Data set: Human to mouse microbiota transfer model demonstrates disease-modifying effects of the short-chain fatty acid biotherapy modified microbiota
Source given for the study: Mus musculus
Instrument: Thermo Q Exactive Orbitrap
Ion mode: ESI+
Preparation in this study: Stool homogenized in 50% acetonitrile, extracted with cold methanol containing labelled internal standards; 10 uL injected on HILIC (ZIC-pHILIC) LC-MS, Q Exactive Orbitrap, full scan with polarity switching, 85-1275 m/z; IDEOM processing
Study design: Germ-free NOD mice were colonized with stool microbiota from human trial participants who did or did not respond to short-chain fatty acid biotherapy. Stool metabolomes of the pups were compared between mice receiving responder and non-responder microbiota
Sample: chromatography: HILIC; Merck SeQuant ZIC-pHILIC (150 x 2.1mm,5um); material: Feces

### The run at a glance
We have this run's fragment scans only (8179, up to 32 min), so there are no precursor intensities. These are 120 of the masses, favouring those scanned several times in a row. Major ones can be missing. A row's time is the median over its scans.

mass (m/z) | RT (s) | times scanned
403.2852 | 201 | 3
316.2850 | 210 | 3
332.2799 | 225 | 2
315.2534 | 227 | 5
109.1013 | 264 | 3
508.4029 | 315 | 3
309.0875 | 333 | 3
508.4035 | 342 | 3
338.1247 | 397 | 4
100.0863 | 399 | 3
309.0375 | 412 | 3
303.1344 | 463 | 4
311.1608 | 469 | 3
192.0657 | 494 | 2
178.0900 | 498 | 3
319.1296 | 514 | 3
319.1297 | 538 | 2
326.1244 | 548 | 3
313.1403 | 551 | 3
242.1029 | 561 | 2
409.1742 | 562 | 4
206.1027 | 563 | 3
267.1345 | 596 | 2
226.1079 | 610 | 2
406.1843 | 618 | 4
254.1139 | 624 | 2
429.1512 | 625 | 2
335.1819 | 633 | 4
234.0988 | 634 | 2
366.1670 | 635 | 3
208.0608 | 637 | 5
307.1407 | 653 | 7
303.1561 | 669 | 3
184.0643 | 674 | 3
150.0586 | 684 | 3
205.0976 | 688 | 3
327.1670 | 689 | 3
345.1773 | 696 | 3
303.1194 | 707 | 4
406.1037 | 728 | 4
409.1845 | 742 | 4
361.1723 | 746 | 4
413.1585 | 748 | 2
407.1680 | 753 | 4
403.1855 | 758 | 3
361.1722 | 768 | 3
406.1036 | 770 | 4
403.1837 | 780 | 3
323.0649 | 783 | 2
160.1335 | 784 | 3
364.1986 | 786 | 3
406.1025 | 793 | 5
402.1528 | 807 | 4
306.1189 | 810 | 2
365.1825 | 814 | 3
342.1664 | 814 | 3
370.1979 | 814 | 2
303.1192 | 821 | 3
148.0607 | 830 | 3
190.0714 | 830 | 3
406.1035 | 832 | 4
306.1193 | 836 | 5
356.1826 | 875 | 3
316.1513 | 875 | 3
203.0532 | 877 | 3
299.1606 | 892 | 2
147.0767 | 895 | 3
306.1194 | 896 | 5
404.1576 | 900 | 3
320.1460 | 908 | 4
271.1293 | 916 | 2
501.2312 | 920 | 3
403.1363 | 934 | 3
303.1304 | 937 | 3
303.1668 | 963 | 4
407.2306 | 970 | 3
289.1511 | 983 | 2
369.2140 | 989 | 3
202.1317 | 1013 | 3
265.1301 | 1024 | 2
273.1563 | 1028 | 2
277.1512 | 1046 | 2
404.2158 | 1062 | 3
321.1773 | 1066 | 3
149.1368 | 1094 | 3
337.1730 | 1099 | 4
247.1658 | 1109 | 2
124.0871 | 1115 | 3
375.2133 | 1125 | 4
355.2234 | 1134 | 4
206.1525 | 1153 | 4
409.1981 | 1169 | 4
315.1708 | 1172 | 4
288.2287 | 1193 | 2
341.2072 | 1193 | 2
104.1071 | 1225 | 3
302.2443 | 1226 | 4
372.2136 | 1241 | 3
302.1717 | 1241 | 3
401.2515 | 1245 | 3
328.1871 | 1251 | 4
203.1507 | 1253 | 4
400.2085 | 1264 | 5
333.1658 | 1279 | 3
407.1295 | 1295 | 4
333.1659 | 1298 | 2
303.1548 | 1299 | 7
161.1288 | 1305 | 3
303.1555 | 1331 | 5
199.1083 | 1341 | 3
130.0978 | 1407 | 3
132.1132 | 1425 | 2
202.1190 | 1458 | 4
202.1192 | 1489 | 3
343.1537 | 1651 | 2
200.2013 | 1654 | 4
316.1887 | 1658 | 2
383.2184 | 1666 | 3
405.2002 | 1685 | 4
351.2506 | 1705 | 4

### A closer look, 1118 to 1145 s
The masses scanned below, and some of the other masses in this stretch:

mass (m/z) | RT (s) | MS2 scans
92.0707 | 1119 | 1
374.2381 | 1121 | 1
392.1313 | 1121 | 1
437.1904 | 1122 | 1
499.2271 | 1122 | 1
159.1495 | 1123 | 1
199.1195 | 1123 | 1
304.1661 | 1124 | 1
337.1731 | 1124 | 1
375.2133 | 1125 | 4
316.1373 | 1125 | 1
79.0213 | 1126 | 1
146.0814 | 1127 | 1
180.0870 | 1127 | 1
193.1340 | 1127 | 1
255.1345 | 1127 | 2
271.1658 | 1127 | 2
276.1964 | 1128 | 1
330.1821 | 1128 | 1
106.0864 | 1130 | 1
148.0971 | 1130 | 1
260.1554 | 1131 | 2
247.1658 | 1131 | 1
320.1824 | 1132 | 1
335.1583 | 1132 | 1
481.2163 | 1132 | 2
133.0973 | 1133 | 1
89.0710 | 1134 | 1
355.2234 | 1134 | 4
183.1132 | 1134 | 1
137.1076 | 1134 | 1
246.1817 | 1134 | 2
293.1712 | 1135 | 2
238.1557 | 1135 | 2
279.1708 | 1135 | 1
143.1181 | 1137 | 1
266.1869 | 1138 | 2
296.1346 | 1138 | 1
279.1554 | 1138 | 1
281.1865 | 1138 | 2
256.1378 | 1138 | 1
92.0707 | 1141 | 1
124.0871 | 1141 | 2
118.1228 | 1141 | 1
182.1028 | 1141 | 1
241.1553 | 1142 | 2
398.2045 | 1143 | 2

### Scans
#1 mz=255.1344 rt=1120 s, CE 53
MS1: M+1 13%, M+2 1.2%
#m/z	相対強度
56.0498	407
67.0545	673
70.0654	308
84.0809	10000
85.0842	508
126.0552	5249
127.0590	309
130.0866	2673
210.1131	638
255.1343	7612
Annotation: The ion is C12H19N2O4+.
Annotated peaks:
  56.0498 C3H6N+
  67.0545 C5H7+
  84.0809 C5H10N+
  126.0552 C6H8NO2+
  130.0866 C6H12NO2+
  210.1131 C11H16NO3+ (loss of CH3NO)
  255.1343 precursor

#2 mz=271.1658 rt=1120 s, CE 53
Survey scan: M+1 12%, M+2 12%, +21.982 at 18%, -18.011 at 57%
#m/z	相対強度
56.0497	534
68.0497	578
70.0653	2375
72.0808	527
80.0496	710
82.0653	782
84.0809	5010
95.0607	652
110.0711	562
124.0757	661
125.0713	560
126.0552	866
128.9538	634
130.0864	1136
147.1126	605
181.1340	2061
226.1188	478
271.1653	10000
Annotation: Tentative composition C13H23N2O4+.
Annotated peaks:
  56.0497 C3H6N+
  68.0497 C4H6N+
  70.0653 C4H8N+
  72.0808 C4H10N+
  80.0496 C5H6N+
  82.0653 C5H8N+
  84.0809 C5H10N+
  95.0607 C5H7N2+
  124.0757 C7H10NO+
  125.0713 C6H9N2O+
  126.0552 C6H8NO2+
  130.0864 C6H12NO2+
  147.1126 C6H15N2O2+
  181.1340 C10H17N2O+ (loss of C3H6O3)
  271.1653 precursor

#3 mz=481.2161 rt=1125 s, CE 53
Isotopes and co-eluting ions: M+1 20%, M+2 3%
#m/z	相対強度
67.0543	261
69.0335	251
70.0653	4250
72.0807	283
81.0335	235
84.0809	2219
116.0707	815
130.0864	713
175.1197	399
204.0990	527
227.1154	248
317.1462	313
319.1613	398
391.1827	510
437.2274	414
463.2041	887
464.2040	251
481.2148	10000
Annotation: By mass alone: 130.0864 C6H12NO2+, 116.0707 C5H10NO2+, 84.0809 C5H10N+, 81.0335 C5H5O+, 72.0807 C4H10N+, 70.0653 C4H8N+, 69.0335 C4H5O+, 67.0543 C5H7+. Often a marker: 84.0809 (lysine or pipecolate immonium), 70.0653 (proline immonium); isomers are possible.

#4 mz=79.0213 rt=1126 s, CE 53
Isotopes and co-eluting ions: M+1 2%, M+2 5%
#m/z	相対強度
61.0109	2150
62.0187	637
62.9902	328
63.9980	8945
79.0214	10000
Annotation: Likely Dimethyl sulfoxide, C[S+](C)[O-] or a close isomer (C2H6OS, [M+H]+).
Annotated peaks:
  61.0109 C2H5S+ (loss of H2O)
  79.0214 precursor
Ranked candidates for C2H6OS [M+H]+:
  0.39 Dimethyl sulfoxide, C[S+](C)[O-]
  0.61 not listed

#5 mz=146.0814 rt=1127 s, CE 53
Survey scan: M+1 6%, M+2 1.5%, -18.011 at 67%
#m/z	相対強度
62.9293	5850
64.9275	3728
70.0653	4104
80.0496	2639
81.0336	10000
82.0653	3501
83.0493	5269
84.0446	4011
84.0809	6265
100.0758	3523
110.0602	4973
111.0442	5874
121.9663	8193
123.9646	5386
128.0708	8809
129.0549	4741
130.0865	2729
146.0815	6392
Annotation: Tentative composition C6H12NO3+.
Annotated peaks:
  70.0653 C4H8N+ (loss of C2H4O3)
  80.0496 C5H6N+
  81.0336 C5H5O+
  82.0653 C5H8N+ (loss of CH2O2 + H2O)
  83.0493 C5H7O+ (loss of CH5NO2)
  84.0446 C4H6NO+ (loss of C2H6O2)
  84.0809 C5H10N+ (loss of CH2O3)
  100.0758 C5H10NO+ (loss of CH2O2)
  110.0602 C6H8NO+ (loss of 2 H2O)
  111.0442 C6H7O2+ (loss of H2O + NH3)
  128.0708 C6H10NO2+ (loss of H2O)
  129.0549 C6H9O3+ (loss of NH3)
  146.0815 precursor

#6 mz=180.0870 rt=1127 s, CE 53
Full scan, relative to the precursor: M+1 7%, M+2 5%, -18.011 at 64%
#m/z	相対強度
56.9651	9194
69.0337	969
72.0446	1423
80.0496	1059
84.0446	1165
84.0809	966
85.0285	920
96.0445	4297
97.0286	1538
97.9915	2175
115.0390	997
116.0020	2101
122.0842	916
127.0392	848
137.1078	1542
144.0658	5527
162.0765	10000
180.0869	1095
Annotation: C6H14NO5+; most likely C6H13NO5 as [M+H]+. No structure assigned.
Annotated peaks:
  69.0337 C4H5O+
  72.0446 C3H6NO+
  80.0496 C5H6N+
  84.0446 C4H6NO+
  84.0809 C5H10N+ (loss of CH4O5)
  85.0285 C4H5O2+
  96.0445 C5H6NO+
  97.0286 C5H5O2+
  115.0390 C5H7O3+
  127.0392 C6H7O3+ (loss of 2 H2O + NH3)
  144.0658 C6H10NO3+ (loss of 2 H2O)
  162.0765 C6H12NO4+ (loss of H2O)
  180.0869 precursor
Ranked candidates for C6H13NO5 [M+H]+:
  0.07 Glucosamine, NC1C(O)OC(CO)C(O)C1O
  0.07 3-amino-3-deoxy-glucopyranose, NC1C(O)C(O)OC(CO)C1O
  0.07 6-iminohexane-1,2,3,4,5-pentol, N=CC(O)C(O)C(O)C(O)CO
  0.05 2-amino-3,4,5,6-tetrahydroxyhexanal, NC(C=O)C(O)C(O)C(O)CO
  0.74 not listed

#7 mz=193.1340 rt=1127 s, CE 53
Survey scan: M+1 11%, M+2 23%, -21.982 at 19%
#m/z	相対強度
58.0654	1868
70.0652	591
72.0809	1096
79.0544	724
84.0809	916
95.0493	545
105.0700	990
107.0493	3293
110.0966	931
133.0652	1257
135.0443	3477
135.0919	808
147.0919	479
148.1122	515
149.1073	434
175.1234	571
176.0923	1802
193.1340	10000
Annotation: Tentative composition C11H17N2O+. May be an in-source fragment.
Annotated peaks:
  58.0654 C3H8N+
  70.0652 C4H8N+
  72.0809 C4H10N+
  79.0544 C6H7+
  84.0809 C5H10N+
  95.0493 C6H7O+ (loss of C5H10N2)
  105.0700 C8H9+ (loss of C3H8N2O)
  107.0493 C7H7O+ (loss of C4H10N2)
  110.0966 C7H12N+ (loss of C4H5NO)
  133.0652 C9H9O+ (loss of C2H8N2)
  135.0919 C8H11N2+ (loss of C3H6O)
  147.0919 C9H11N2+ (loss of C2H6O)
  148.1122 C10H14N+ (loss of CH3NO)
  149.1073 C9H13N2+ (loss of C2H4O)
  175.1234 C11H15N2+ (loss of H2O)
  193.1340 precursor

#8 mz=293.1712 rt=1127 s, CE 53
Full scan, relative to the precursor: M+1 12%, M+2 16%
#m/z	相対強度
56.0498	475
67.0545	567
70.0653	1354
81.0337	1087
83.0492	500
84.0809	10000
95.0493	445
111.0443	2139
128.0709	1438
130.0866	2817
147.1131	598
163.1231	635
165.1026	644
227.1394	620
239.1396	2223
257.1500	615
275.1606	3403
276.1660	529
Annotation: C12H25N2O6+; most likely C12H24N2O6 as [M+H]+. No structure assigned.
Annotated peaks:
  56.0498 C3H6N+
  67.0545 C5H7+
  70.0653 C4H8N+
  81.0337 C5H5O+
  83.0492 C5H7O+
  84.0809 C5H10N+
  95.0493 C6H7O+
  111.0443 C6H7O2+
  128.0709 C6H10NO2+
  130.0866 C6H12NO2+
  147.1131 C6H15N2O2+
  163.1231 C10H15N2+
  165.1026 C9H13N2O+
  227.1394 C11H19N2O3+
  239.1396 C12H19N2O3+ (loss of 3 H2O)
  257.1500 C12H21N2O4+ (loss of 2 H2O)
  275.1606 C12H23N2O5+ (loss of H2O)

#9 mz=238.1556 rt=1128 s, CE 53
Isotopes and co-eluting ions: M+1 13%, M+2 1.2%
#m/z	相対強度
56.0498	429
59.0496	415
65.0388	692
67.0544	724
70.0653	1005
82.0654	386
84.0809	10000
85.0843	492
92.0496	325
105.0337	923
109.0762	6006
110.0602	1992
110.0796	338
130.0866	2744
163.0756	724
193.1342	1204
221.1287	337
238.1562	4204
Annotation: C12H20N3O2+; most likely C12H19N3O2 as [M+H]+. No structure assigned.
Annotated peaks:
  56.0498 C3H6N+
  59.0496 C3H7O+
  65.0388 C5H5+
  67.0544 C5H7+
  70.0653 C4H8N+
  84.0809 C5H10N+
  105.0337 C7H5O+
  109.0762 C6H9N2+
  110.0602 C6H8NO+
  130.0866 C6H12NO2+
  163.0756 C10H11O2+ (loss of C2H9N3)
  193.1342 C11H17N2O+ (loss of CH3NO)
  238.1562 precursor
Ranked candidates for C12H19N3O2 [M+H]+:
  0.26 2-amino-6-(pyridin-2-ylmethylamino)hexanoic acid, NC(CCCCNCc1ccccn1)C(=O)O
  0.74 not listed

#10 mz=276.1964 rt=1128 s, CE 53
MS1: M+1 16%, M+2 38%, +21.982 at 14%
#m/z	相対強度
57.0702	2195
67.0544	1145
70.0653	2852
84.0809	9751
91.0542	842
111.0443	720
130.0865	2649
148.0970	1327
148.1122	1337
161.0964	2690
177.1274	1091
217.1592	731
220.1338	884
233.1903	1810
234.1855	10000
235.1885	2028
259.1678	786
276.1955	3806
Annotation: The ion is C17H26NO2+.
Annotated peaks:
  57.0702 C4H9+
  67.0544 C5H7+
  70.0653 C4H8N+
  84.0809 C5H10N+
  91.0542 C7H7+
  111.0443 C6H7O2+
  130.0865 C6H12NO2+
  148.1122 C10H14N+
  161.0964 C11H13O+
  177.1274 C12H17O+ (loss of C5H9NO)
  217.1592 C15H21O+ (loss of C2H5NO)
  220.1338 C13H18NO2+ (loss of C4H8)
  233.1903 C16H25O+ (loss of HNCO)
  234.1855 C15H24NO+ (loss of C2H2O)
  276.1955 precursor

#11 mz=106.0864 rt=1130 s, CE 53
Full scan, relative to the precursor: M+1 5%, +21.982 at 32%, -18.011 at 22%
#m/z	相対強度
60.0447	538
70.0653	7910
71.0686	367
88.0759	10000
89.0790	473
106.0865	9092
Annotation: Putatively Diethanolamine (C4H11NO2, [M+H]+): OCCNCCO.
Annotated peaks:
  60.0447 C2H6NO+ (loss of C2H6O)
  70.0653 C4H8N+ (loss of 2 H2O)
  88.0759 C4H10NO+ (loss of H2O)
  106.0865 precursor

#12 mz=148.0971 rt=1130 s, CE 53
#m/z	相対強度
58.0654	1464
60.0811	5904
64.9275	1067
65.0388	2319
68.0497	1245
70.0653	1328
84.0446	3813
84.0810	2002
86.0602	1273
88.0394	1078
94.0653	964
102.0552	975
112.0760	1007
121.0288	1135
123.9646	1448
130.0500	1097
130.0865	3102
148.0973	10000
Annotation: The ion is C6H14NO3+.
Annotated peaks:
  58.0654 C3H8N+ (loss of C3H6O3)
  60.0811 C3H10N+ (loss of C3H4O3)
  65.0388 C5H5+
  68.0497 C4H6N+
  70.0653 C4H8N+ (loss of C2H6O3)
  84.0446 C4H6NO+
  84.0810 C5H10N+ (loss of CH2O2 + H2O)
  86.0602 C4H8NO+ (loss of C2H6O2)
  88.0394 C3H6NO2+ (loss of C3H8O)
  94.0653 C6H8N+ (loss of 3 H2O)
  102.0552 C4H8NO2+ (loss of C2H6O)
  112.0760 C6H10NO+ (loss of 2 H2O)
  130.0865 C6H12NO2+ (loss of H2O)
  148.0973 precursor

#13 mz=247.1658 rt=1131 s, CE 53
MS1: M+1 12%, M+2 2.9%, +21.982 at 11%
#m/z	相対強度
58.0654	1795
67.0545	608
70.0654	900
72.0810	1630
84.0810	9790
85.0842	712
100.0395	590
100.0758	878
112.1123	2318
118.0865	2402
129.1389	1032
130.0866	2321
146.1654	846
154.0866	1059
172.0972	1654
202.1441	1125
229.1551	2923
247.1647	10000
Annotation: C11H23N2O4+; most likely C11H22N2O4 as [M+H]+. No structure assigned.
Annotated peaks:
  58.0654 C3H8N+
  67.0545 C5H7+
  70.0654 C4H8N+
  72.0810 C4H10N+
  84.0810 C5H10N+
  100.0395 C4H6NO2+
  100.0758 C5H10NO+
  112.1123 C7H14N+
  118.0865 C5H12NO2+
  129.1389 C7H17N2+
  130.0866 C6H12NO2+
  154.0866 C8H12NO2+
  172.0972 C8H14NO3+ (loss of C3H9NO)
  202.1441 C10H20NO3+ (loss of CH3NO)
  229.1551 C11H21N2O3+ (loss of H2O)
  247.1647 precursor

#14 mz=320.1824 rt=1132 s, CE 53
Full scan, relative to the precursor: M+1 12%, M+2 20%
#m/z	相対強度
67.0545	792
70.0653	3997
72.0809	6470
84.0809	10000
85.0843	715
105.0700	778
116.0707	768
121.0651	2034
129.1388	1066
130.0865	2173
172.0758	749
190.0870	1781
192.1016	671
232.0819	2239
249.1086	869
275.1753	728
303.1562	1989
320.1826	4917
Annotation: Tentative composition C13H26N3O6+. Class: Carboxylic acids and derivatives.
Annotated peaks:
  67.0545 C5H7+
  70.0653 C4H8N+
  72.0809 C4H10N+
  84.0809 C5H10N+
  105.0700 C8H9+
  116.0707 C5H10NO2+
  121.0651 C8H9O+
  129.1388 C7H17N2+
  130.0865 C6H12NO2+
  172.0758 C11H10NO+
  190.0870 C11H12NO2+
  192.1016 C11H14NO2+
  232.0819 C9H14NO6+ (loss of C4H12N2)
  249.1086 C9H17N2O6+ (loss of C4H9N)
  303.1562 C13H23N2O6+ (loss of NH3)
  320.1826 precursor

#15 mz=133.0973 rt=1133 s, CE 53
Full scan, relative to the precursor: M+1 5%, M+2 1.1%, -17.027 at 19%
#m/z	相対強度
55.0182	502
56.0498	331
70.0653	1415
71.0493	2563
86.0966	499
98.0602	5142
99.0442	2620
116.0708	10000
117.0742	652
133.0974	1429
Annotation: The ion is C5H13N2O2+.
Annotated peaks:
  55.0182 C3H3O+
  70.0653 C4H8N+ (loss of CH5NO2)
  71.0493 C4H7O+ (loss of CH6N2O)
  98.0602 C5H8NO+ (loss of H2O + NH3)
  116.0708 C5H10NO2+ (loss of NH3)
  133.0974 precursor
Ranked candidates for C5H12N2O2 [M+H]+:
  0.18 4-amino-5-hydroxypentanamide, NC(=O)CCC(N)CO
  0.04 5-amino-4-hydroxypentanamide, NCC(O)CCC(N)=O
  0.78 not listed

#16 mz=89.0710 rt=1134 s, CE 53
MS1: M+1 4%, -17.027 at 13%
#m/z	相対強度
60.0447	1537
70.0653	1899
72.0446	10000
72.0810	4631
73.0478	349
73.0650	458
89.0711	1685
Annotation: C3H9N2O+; most likely C3H8N2O as [M+H]+. No structure assigned.
Annotated peaks:
  60.0447 C2H6NO+ (loss of CH3N)
  72.0446 C3H6NO+ (loss of NH3)
  89.0711 precursor
Ranked candidates for C3H8N2O [M+H]+:
  0.19 beta-alaninamide, NCCC(N)=O
  0.81 not listed

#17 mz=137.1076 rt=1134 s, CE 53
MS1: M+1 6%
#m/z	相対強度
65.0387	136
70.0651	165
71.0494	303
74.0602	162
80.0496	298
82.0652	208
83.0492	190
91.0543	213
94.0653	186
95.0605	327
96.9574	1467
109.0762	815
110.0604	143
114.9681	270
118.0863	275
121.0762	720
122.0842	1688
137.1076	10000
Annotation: C8H13N2+; most likely C8H12N2 as [M+H]+. No structure assigned. Class: Diazines.
Annotated peaks:
  65.0387 C5H5+ (loss of C3H8N2)
  70.0651 C4H8N+ (loss of C4H5N)
  80.0496 C5H6N+ (loss of C3H7N)
  82.0652 C5H8N+ (loss of C3H5N)
  91.0543 C7H7+ (loss of CH6N2)
  94.0653 C6H8N+ (loss of C2H5N)
  95.0605 C5H7N2+ (loss of C3H6)
  109.0762 C6H9N2+ (loss of C2H4)
  121.0762 C7H9N2+ (loss of CH4)
  122.0842 C7H10N2+•
  137.1076 precursor
Ranked candidates for C8H12N2 [M+H]+:
  0.26 2,3-Diethylpyrazine, CCc1nccnc1CC
  0.24 2-ethyl-3,5-dimethylpyrazine, CCc1ncc(C)nc1C
  0.10 3-Ethyl-2,5-dimethylpyrazine, CCc1nc(C)cnc1C
  0.40 not listed

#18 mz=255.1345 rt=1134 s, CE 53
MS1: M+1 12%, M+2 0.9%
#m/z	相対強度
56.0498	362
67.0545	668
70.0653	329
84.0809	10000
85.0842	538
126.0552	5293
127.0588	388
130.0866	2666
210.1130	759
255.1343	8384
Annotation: The ion is C12H19N2O4+.
Annotated peaks:
  67.0545 C5H7+
  84.0809 C5H10N+
  126.0552 C6H8NO2+
  130.0866 C6H12NO2+
  210.1130 C11H16NO3+ (loss of CH3NO)
  255.1343 precursor

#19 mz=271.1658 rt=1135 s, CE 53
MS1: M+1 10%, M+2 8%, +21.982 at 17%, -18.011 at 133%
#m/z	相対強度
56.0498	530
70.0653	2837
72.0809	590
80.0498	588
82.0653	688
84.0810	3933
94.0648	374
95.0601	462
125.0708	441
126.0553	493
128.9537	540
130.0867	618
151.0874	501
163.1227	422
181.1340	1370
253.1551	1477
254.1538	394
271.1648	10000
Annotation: Tentative composition C13H23N2O4+.
Annotated peaks:
  56.0498 C3H6N+
  70.0653 C4H8N+
  72.0809 C4H10N+
  80.0498 C5H6N+
  82.0653 C5H8N+
  84.0810 C5H10N+
  94.0648 C6H8N+
  95.0601 C5H7N2+
  125.0708 C6H9N2O+
  126.0553 C6H8NO2+
  130.0867 C6H12NO2+
  151.0874 C8H11N2O+
  163.1227 C10H15N2+
  181.1340 C10H17N2O+ (loss of C3H6O3)
  253.1551 C13H21N2O3+ (loss of H2O)
  271.1648 precursor

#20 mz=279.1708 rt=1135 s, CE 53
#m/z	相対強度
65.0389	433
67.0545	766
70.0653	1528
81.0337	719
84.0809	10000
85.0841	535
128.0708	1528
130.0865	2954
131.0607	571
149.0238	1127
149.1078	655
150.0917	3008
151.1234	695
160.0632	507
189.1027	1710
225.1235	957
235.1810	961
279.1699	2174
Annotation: The ion is C15H23N2O3+.
Annotated peaks:
  65.0389 C5H5+
  67.0545 C5H7+
  70.0653 C4H8N+
  81.0337 C5H5O+
  84.0809 C5H10N+
  128.0708 C6H10NO2+
  130.0865 C6H12NO2+
  131.0607 C8H7N2+
  149.0238 C8H5O3+
  149.1078 C9H13N2+
  150.0917 C9H12NO+
  151.1234 C9H15N2+
  189.1027 C11H13N2O+ (loss of C4H10O2)
  225.1235 C11H17N2O3+ (loss of C4H6)
  235.1810 C14H23N2O+ (loss of CO2)
  279.1699 precursor

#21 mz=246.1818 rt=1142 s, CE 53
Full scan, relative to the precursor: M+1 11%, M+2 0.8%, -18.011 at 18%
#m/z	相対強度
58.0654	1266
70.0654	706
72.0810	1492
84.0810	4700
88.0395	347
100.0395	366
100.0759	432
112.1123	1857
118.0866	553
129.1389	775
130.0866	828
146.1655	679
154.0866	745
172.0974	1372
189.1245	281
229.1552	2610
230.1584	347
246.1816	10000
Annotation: Likely N8-succinylspermidine, NCCCNCCCCNC(=O)CCC(=O)O (C11H23N3O3, [M+H]+).
Annotated peaks:
  58.0654 C3H8N+
  70.0654 C4H8N+
  72.0810 C4H10N+
  84.0810 C5H10N+
  88.0395 C3H6NO2+
  100.0395 C4H6NO2+
  100.0759 C5H10NO+
  112.1123 C7H14N+
  118.0866 C5H12NO2+
  129.1389 C7H17N2+ from *CCCCNCCCN
  130.0866 C6H12NO2+
  146.1655 C7H20N3+ from *NCCCCNCCCN
  154.0866 C8H12NO2+
  172.0974 C8H14NO3+ from *CCCCNC(=O)CCC(=O)O
  189.1245 C8H17N2O3+ from *NCCCCNC(=O)CCC(=O)O
  229.1552 C11H21N2O3+ (loss of NH3)
  246.1816 precursor
Ranked candidates for C11H23N3O3 [M+H]+:
  0.75 N8-succinylspermidine, NCCCNCCCCNC(=O)CCC(=O)O
  0.25 not listed

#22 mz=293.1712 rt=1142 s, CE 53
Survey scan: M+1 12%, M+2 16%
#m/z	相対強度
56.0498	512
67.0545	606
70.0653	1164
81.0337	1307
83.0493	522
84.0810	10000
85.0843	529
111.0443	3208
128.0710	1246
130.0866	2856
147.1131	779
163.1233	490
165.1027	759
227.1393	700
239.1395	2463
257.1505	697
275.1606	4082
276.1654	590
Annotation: C12H25N2O6+; most likely C12H24N2O6 as [M+H]+. No structure assigned.
Annotated peaks:
  56.0498 C3H6N+
  67.0545 C5H7+
  70.0653 C4H8N+
  81.0337 C5H5O+
  83.0493 C5H7O+
  84.0810 C5H10N+
  111.0443 C6H7O2+
  128.0710 C6H10NO2+
  130.0866 C6H12NO2+
  147.1131 C6H15N2O2+
  163.1233 C10H15N2+
  165.1027 C9H13N2O+
  227.1393 C11H19N2O3+
  239.1395 C12H19N2O3+ (loss of 3 H2O)
  257.1505 C12H21N2O4+ (loss of 2 H2O)
  275.1606 C12H23N2O5+ (loss of H2O)

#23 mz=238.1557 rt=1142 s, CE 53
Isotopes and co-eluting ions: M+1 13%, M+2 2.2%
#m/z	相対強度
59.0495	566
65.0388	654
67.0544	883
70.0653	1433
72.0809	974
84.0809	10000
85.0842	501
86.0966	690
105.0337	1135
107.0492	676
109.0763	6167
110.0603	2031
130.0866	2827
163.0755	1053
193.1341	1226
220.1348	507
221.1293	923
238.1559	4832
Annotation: C12H20N3O2+; most likely C12H19N3O2 as [M+H]+. No structure assigned.
Annotated peaks:
  59.0495 C3H7O+
  65.0388 C5H5+
  67.0544 C5H7+
  70.0653 C4H8N+
  72.0809 C4H10N+
  84.0809 C5H10N+
  86.0966 C5H12N+
  105.0337 C7H5O+
  107.0492 C7H7O+
  109.0763 C6H9N2+
  110.0603 C6H8NO+
  130.0866 C6H12NO2+
  163.0755 C10H11O2+ (loss of C2H9N3)
  193.1341 C11H17N2O+ (loss of CH3NO)
  221.1293 C12H17N2O2+ (loss of NH3)
  238.1559 precursor
Ranked candidates for C12H19N3O2 [M+H]+:
  0.26 2-amino-6-(pyridin-2-ylmethylamino)hexanoic acid, NC(CCCCNCc1ccccn1)C(=O)O
  0.74 not listed

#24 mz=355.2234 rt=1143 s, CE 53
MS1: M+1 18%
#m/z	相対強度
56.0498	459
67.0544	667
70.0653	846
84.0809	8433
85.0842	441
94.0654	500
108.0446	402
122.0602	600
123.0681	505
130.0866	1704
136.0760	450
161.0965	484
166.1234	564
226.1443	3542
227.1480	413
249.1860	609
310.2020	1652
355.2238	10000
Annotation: C18H31N2O5+; most likely C18H30N2O5 as [M+H]+. No structure assigned.
Annotated peaks:
  56.0498 C3H6N+
  67.0544 C5H7+
  70.0653 C4H8N+
  84.0809 C5H10N+
  94.0654 C6H8N+
  108.0446 C6H6NO+
  122.0602 C7H8NO+
  130.0866 C6H12NO2+
  136.0760 C8H10NO+
  161.0965 C11H13O+
  166.1234 C10H16NO+
  226.1443 C12H20NO3+
  249.1860 C16H25O2+
  310.2020 C17H28NO4+ (loss of CH3NO)
  355.2238 precursor

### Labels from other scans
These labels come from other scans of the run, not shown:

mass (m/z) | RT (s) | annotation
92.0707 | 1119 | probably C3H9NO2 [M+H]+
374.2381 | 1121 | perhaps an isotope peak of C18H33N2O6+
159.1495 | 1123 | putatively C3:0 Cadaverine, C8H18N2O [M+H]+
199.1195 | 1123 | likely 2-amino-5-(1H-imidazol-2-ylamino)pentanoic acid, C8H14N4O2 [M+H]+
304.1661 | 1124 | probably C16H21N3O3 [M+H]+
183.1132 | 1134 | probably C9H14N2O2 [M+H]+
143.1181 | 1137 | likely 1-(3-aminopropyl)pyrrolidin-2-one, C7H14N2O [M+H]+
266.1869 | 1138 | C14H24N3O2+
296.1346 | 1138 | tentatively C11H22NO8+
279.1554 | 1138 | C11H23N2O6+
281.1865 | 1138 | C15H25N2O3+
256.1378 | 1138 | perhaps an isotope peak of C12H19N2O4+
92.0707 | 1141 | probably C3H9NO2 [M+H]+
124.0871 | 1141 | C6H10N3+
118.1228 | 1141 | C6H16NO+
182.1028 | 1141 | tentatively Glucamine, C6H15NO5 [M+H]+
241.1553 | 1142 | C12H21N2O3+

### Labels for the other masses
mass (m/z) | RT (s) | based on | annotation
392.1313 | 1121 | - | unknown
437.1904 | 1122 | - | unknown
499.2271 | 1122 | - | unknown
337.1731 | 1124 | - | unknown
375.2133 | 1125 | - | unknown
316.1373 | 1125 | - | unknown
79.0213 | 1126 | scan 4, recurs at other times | likely Dimethyl sulfoxide or an isomer, C2H6OS [M+H]+, usually a lab contaminant (perhaps background, or a peak's tail)
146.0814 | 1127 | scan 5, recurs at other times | tentatively C6H12NO3+ (perhaps background, or a peak's tail)
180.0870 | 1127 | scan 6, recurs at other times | probably C6H13NO5 [M+H]+ (perhaps background, or a peak's tail)
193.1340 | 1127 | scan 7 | tentatively C11H17N2O+
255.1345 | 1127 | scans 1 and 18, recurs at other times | C12H19N2O4+ (perhaps background, or a peak's tail)
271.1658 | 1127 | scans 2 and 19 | tentatively C13H23N2O4+
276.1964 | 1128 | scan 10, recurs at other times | C17H26NO2+ (perhaps background, or a peak's tail)
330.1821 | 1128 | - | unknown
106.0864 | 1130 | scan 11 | putatively Diethanolamine, C4H11NO2 [M+H]+, usually a lab contaminant
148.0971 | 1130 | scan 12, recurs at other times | C6H14NO3+ (perhaps background, or a peak's tail)
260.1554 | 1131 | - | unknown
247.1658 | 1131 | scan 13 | probably C11H22N2O4 [M+H]+
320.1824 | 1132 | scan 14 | tentatively C13H26N3O6+
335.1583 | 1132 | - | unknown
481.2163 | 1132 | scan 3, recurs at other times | unknown (perhaps background, or a peak's tail)
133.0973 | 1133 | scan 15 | C5H13N2O2+
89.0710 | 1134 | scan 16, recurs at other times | probably C3H8N2O [M+H]+ (perhaps background, or a peak's tail)
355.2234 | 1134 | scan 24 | probably C18H30N2O5 [M+H]+
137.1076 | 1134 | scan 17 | probably C8H12N2 [M+H]+
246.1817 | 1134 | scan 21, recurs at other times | likely N8-succinylspermidine, C11H23N3O3 [M+H]+ (perhaps background, or a peak's tail)
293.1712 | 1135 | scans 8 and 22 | probably C12H24N2O6 [M+H]+
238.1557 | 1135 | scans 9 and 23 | probably C12H19N3O2 [M+H]+
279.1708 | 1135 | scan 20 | C15H23N2O3+
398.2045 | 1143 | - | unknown